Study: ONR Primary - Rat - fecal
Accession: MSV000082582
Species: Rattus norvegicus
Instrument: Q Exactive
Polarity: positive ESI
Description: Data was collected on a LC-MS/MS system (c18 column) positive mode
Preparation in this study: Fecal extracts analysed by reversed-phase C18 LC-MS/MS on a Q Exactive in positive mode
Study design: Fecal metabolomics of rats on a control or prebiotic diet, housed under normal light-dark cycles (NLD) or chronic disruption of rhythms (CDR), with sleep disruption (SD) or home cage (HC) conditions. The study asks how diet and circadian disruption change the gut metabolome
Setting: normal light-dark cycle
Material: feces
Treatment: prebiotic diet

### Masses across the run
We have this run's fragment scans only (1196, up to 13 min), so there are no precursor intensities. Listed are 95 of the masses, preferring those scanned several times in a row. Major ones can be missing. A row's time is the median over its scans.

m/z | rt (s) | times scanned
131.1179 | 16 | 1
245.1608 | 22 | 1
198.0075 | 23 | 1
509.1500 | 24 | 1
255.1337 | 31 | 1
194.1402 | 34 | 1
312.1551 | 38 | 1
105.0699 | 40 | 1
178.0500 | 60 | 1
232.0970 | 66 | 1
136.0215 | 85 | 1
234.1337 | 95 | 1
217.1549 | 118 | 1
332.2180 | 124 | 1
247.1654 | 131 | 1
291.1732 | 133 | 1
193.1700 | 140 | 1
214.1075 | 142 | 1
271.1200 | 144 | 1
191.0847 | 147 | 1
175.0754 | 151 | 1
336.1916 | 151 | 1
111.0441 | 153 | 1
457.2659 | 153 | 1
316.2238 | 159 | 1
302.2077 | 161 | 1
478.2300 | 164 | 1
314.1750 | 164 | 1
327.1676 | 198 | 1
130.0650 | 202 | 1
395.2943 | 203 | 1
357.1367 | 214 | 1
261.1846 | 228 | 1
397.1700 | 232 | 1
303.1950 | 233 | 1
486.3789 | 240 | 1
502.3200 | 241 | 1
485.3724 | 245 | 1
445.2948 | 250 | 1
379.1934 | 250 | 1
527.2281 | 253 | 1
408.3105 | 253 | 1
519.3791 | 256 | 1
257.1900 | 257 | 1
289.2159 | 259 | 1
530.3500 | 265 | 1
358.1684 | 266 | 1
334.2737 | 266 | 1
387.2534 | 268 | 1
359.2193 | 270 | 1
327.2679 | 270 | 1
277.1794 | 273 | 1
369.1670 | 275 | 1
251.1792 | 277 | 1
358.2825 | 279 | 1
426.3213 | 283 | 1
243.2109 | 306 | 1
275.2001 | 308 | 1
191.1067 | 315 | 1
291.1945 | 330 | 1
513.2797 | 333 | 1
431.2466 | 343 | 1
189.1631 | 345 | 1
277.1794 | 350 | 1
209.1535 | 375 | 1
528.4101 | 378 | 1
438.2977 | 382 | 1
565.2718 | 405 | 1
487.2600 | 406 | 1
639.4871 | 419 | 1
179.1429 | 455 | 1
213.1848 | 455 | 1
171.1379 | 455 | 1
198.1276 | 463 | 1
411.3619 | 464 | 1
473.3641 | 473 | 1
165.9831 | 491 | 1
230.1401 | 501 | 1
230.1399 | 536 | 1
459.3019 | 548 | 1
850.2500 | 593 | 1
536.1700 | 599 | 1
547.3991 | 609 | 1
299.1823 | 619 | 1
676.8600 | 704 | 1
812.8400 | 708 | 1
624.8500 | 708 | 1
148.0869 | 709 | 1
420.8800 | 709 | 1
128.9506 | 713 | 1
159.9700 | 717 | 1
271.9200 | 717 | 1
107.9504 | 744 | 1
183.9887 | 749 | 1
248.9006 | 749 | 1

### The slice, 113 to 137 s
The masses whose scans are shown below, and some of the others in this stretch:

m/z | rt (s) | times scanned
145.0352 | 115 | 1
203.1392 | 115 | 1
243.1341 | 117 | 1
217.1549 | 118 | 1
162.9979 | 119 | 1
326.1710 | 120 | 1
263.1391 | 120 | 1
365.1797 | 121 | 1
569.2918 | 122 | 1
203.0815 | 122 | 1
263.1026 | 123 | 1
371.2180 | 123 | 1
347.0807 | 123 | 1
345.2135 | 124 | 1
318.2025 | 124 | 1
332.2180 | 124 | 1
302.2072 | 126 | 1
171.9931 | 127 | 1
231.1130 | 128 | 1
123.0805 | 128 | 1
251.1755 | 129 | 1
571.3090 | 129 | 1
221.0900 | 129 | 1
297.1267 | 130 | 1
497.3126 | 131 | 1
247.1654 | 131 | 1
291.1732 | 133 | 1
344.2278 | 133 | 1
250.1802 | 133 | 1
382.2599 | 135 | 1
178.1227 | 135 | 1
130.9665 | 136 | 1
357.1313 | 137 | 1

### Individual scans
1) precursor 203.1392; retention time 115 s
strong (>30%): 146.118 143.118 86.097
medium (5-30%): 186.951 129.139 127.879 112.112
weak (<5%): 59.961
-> The ion is C9H19N2O3+. Class: Carboxylic acids and derivatives.
Fragment ions: m/z 146.118 C7H16NO2+; m/z 143.118 C7H15N2O+; m/z 129.139 C7H17N2+; m/z 112.112 C7H14N+; m/z 86.097 C5H12N+

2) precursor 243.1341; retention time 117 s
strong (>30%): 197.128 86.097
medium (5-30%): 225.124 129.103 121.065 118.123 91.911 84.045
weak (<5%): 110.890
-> C11H19N2O4+; most likely C11H18N2O4 as [M+H]+. No structure assigned.
Candidates for C11H18N2O4 [M+H]+, with the chance of each: CC(C)CC1NC(=O)C(CCC(=O)O)NC1=O (0.19); other (0.81)
Fragment ions: m/z 225.124 C11H17N2O3+; m/z 197.128 C10H17N2O2+; m/z 129.103 C6H13N2O+; m/z 121.065 C8H9O+; m/z 118.123 C6H16NO+; m/z 86.097 C5H12N+; m/z 84.045 C4H6NO+

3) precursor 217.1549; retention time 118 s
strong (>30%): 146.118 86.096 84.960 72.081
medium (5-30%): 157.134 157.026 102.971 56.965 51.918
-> C10H21N2O3+; most likely C10H20N2O3 as [M+H]+. No structure assigned. Class: Carboxylic acids and derivatives.
Fragment ions: m/z 157.134 C8H17N2O+; m/z 146.118 C7H16NO2+; m/z 86.096 C5H12N+; m/z 72.081 C4H10N+

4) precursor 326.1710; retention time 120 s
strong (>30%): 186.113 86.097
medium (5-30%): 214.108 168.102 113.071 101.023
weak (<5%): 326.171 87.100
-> Formula candidates: C15H24N3O5+, score 0.89. The first would be C15H23N3O5 as [M+H]+. Under C15H24N3O5+: fragment formulas: 214.108 C10H16NO4+, 186.113 C9H16NO3+, 168.102 C9H14NO2+, 113.071 C5H9N2O+, 101.023 C4H5O3+, 86.097 C5H12N+.

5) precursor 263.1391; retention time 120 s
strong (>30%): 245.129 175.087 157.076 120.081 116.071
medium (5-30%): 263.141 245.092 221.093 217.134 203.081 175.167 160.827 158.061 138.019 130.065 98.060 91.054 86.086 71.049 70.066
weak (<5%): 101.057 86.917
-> The ion is C14H19N2O3+.
Fragment ions: m/z 263.141 precursor; m/z 245.129 C14H17N2O2+; m/z 221.093 C11H13N2O3+; m/z 217.134 C13H17N2O+; m/z 175.087 C10H11N2O+; m/z 158.061 C10H8NO+; m/z 157.076 C10H9N2+; m/z 138.019 C6H4NO3+; m/z 130.065 C9H8N+; m/z 120.081 C8H10N+; m/z 116.071 C5H10NO2+; m/z 98.060 C5H8NO+; m/z 91.054 C7H7+; m/z 71.049 C4H7O+; m/z 70.066 C4H8N+

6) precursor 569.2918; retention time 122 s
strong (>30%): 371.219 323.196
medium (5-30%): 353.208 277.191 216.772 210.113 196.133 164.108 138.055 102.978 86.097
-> By mass alone: 164.108 C10H14NO+, 138.055 C7H8NO2+, 86.097 C5H12N+.

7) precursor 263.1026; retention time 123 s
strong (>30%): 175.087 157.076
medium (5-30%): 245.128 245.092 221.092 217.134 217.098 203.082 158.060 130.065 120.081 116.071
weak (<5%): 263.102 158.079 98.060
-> C13H15N2O4+; most likely C13H14N2O4 as [M+H]+. No structure assigned. Class: Indoles and derivatives.
Candidates for C13H14N2O4 [M+H]+, with the chance of each: CC(=O)N1C(C(=O)O)CC2(O)c3ccccc3NC12 (0.40); 2-acetamido-3-(2-oxo-1,3-dihydroindol-3-yl)propanoic acid, CC(=O)NC(CC1C(=O)Nc2ccccc21)C(=O)O (0.16); other (0.44)
Fragment ions: m/z 263.102 precursor; m/z 245.092 C13H13N2O3+; m/z 221.092 C11H13N2O3+; m/z 217.098 C12H13N2O2+; m/z 203.082 C11H11N2O2+; m/z 175.087 C10H11N2O+; m/z 158.060 C10H8NO+; m/z 157.076 C10H9N2+; m/z 130.065 C9H8N+; m/z 120.081 C8H10N+; m/z 116.071 C5H10NO2+

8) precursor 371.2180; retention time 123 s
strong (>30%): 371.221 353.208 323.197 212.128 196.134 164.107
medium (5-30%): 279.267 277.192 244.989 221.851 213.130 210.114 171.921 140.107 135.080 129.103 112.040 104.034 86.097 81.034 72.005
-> Tentative composition C18H31N2O6+.
Fragment ions: m/z 371.221 precursor; m/z 353.208 C18H29N2O5+; m/z 323.197 C17H27N2O4+; m/z 277.192 C16H25N2O2+; m/z 212.128 C11H18NO3+; m/z 196.134 C11H18NO2+; m/z 164.107 C10H14NO+; m/z 140.107 C8H14NO+; m/z 135.080 C9H11O+; m/z 129.103 C6H13N2O+; m/z 112.040 C5H6NO2+; m/z 104.034 C3H6NO3+; m/z 86.097 C5H12N+; m/z 81.034 C5H5O+

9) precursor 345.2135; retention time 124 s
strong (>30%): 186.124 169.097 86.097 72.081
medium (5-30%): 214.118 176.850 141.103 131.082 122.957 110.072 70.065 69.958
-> C15H29N4O5+; most likely C15H28N4O5 as [M+H]+. No structure assigned.
Candidates for C15H28N4O5 [M+H]+, with the chance of each: Asn-Val-Ile, CCC(C)C(NC(=O)C(NC(=O)C(N)CC(N)=O)C(C)C)C(=O)O (0.11); Asn-Val-Leu, CC(C)CC(NC(=O)C(NC(=O)C(N)CC(N)=O)C(C)C)C(=O)O (0.05); other (0.84)
Fragment ions: m/z 186.124 C8H16N3O2+; m/z 169.097 C8H13N2O2+; m/z 141.103 C7H13N2O+; m/z 131.082 C5H11N2O2+; m/z 110.072 C5H8N3+; m/z 86.097 C5H12N+; m/z 72.081 C4H10N+; m/z 70.065 C4H8N+

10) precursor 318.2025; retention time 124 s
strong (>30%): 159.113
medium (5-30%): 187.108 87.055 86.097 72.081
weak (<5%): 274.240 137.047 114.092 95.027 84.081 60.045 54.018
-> C14H28N3O5+; most likely C14H27N3O5 as [M+H]+. No structure assigned. Class: Carboxylic acids and derivatives.
Candidates for C14H27N3O5 [M+H]+, with the chance of each: Ser-Val-Leu, CC(C)CC(NC(=O)C(NC(=O)C(N)CO)C(C)C)C(=O)O (0.15); Ser-Val-Ile, CCC(C)C(NC(=O)C(NC(=O)C(N)CO)C(C)C)C(=O)O (0.12); other (0.73)
Fragment ions: m/z 187.108 C8H15N2O3+; m/z 159.113 C7H15N2O2+; m/z 114.092 C6H12NO+; m/z 87.055 C3H7N2O+; m/z 86.097 C5H12N+; m/z 72.081 C4H10N+

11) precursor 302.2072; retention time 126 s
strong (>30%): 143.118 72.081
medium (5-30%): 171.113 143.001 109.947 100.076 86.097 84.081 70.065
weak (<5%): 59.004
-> C14H28N3O4+; most likely C14H27N3O4 as [M+H]+. No structure assigned.
Candidates for C14H27N3O4 [M+H]+, with the chance of each: Ala-Val-Ile, CCC(C)C(NC(=O)C(NC(=O)C(C)N)C(C)C)C(=O)O (0.17); Ala-Val-Leu, CC(C)CC(NC(=O)C(NC(=O)C(C)N)C(C)C)C(=O)O (0.12); other (0.71)
Fragment ions: m/z 171.113 C8H15N2O2+; m/z 143.118 C7H15N2O+; m/z 100.076 C5H10NO+; m/z 86.097 C5H12N+; m/z 84.081 C5H10N+; m/z 72.081 C4H10N+; m/z 70.065 C4H8N+

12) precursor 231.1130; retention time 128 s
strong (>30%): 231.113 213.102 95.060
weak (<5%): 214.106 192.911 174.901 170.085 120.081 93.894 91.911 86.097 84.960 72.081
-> C13H15N2O2+; most likely C13H14N2O2 as [M+H]+. No structure assigned.
Fragment ions: m/z 231.113 precursor; m/z 213.102 C13H13N2O+; m/z 95.060 C5H7N2+

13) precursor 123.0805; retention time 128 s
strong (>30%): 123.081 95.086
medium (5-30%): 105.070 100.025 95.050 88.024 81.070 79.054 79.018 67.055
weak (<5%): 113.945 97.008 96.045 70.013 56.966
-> C8H11O+; most likely C8H10O as [M+H]+. No structure assigned.
Fragment ions: m/z 123.081 precursor; m/z 105.070 C8H9+; m/z 95.086 C7H11+; m/z 95.050 C6H7O+; m/z 81.070 C6H9+; m/z 79.054 C6H7+; m/z 79.018 C5H3O+; m/z 67.055 C5H7+

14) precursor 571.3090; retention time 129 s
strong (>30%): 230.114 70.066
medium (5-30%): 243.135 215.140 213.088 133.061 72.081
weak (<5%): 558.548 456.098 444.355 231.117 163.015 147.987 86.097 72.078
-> By mass alone: 72.081 C4H10N+, 70.066 C4H8N+.

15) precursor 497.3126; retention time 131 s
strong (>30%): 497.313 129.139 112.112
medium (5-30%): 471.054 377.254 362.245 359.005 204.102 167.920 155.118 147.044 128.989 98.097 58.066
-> C28H41N4O4+; most likely C28H40N4O4 as [M+H]+. No structure assigned.
Candidates for C28H40N4O4 [M+H]+, with the chance of each: O=C1CC(c2ccc(O)cc2)NCCCNCCCCN(C(=O)CCc2ccc(O)cc2)CCCN1 (in silico) (0.20); other (0.80)
Fragment ions: m/z 497.313 precursor; m/z 377.254 C20H33N4O3+; m/z 362.245 C20H32N3O3+; m/z 204.102 C12H14NO2+; m/z 155.118 C8H15N2O+; m/z 147.044 C9H7O2+; m/z 129.139 C7H17N2+; m/z 112.112 C7H14N+; m/z 98.097 C6H12N+; m/z 58.066 C3H8N+

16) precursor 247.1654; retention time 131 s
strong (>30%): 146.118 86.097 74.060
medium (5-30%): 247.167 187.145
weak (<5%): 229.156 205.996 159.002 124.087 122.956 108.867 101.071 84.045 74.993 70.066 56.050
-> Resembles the [M+H]+ spectrum of Thr-Ile (CCC(C)C(NC(=O)C(N)C(C)O)C(=O)O, m/z 233.1496); the precursor differs by +CH2. Ion C11H23N2O4+, neutral C11H22N2O4. The formula is firmer than the structure.
Fragment ions: m/z 247.167 precursor; m/z 187.145 C9H19N2O2+; m/z 146.118 C7H16NO2+; m/z 101.071 C4H9N2O+; m/z 86.097 C5H12N+; m/z 84.045 C4H6NO+; m/z 74.060 C3H8NO+; m/z 70.066 C4H8N+; m/z 56.050 C3H6N+

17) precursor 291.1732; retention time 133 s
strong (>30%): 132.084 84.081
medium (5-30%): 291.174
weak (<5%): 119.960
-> C13H27N2O3S+; most likely C13H26N2O3S as [M+H]+. No structure assigned. Class: Carboxylic acids and derivatives. This scan alone may not settle the call.
Fragment ions: m/z 291.174 precursor; m/z 132.084 C6H14NS+; m/z 84.081 C5H10N+

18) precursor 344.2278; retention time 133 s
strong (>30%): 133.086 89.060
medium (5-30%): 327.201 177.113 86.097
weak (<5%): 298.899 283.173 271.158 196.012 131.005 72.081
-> [M+NH4]+ of C14H30O8: heptaethylene glycol, OCCOCCOCCOCCOCCOCCOCCO. Class: Organooxygen compounds.
Candidates for C14H30O8 [M+NH4]+, with the chance of each: heptaethylene glycol, OCCOCCOCCOCCOCCOCCOCCO (0.94); other (0.06)
Fragment ions: m/z 327.201 C14H31O8+; m/z 177.113 C8H17O4+ from *CCOCCOCCOCCO; m/z 133.086 C6H13O3+ from *CCOCCOCCO; m/z 89.060 C4H9O2+ from *CCOCCO

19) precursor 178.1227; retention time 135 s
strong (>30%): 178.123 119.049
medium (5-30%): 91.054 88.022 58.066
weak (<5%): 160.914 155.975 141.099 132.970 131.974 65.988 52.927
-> The ion is C11H16NO+.
Candidates for C11H16NO [M]+, with the chance of each: trimethyl(phenacyl)azanium, C[N+](C)(C)CC(=O)c1ccccc1 (0.23); (3-formylphenyl)methyl-trimethylazanium, C[N+](C)(C)Cc1cccc(C=O)c1 (0.18); (2-formylphenyl)methyl-trimethylazanium, C[N+](C)(C)Cc1ccccc1C=O (0.17); (4-formylphenyl)methyl-trimethylazanium, C[N+](C)(C)Cc1ccc(C=O)cc1 (0.04); other (0.38)
Fragment ions: m/z 178.123 precursor; m/z 119.049 C8H7O+; m/z 91.054 C7H7+; m/z 58.066 C3H8N+

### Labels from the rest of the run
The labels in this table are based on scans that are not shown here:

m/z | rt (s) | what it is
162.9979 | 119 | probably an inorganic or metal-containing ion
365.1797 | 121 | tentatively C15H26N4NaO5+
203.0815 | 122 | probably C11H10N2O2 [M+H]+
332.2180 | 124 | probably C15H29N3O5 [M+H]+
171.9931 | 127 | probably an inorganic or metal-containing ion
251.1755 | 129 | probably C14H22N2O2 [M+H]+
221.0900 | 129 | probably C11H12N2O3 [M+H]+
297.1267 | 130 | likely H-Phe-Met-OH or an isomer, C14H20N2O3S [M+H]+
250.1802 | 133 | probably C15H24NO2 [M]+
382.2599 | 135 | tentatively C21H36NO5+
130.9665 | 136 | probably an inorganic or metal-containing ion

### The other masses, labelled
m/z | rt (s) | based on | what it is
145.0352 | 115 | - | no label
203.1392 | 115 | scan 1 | C9H19N2O3+
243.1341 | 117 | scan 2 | probably C11H18N2O4 [M+H]+
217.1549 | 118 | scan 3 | probably C10H20N2O3 [M+H]+
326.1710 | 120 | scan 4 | no label
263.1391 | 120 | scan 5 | C14H19N2O3+
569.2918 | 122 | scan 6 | no label
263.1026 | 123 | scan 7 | probably C13H14N2O4 [M+H]+
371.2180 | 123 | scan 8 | tentatively C18H31N2O6+
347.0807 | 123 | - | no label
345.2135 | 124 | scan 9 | probably C15H28N4O5 [M+H]+
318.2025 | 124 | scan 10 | probably C14H27N3O5 [M+H]+
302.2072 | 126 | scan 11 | probably C14H27N3O4 [M+H]+
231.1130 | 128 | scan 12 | probably C13H14N2O2 [M+H]+
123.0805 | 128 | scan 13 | probably C8H10O [M+H]+
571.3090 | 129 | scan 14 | no label
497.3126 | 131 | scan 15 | probably C28H40N4O4 [M+H]+
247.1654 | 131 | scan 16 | probably C11H22N2O4 [M+H]+
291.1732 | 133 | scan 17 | probably C13H26N2O3S [M+H]+
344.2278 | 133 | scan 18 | heptaethylene glycol, C14H30O8 [M+NH4]+, usually a lab contaminant
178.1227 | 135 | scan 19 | C11H16NO+
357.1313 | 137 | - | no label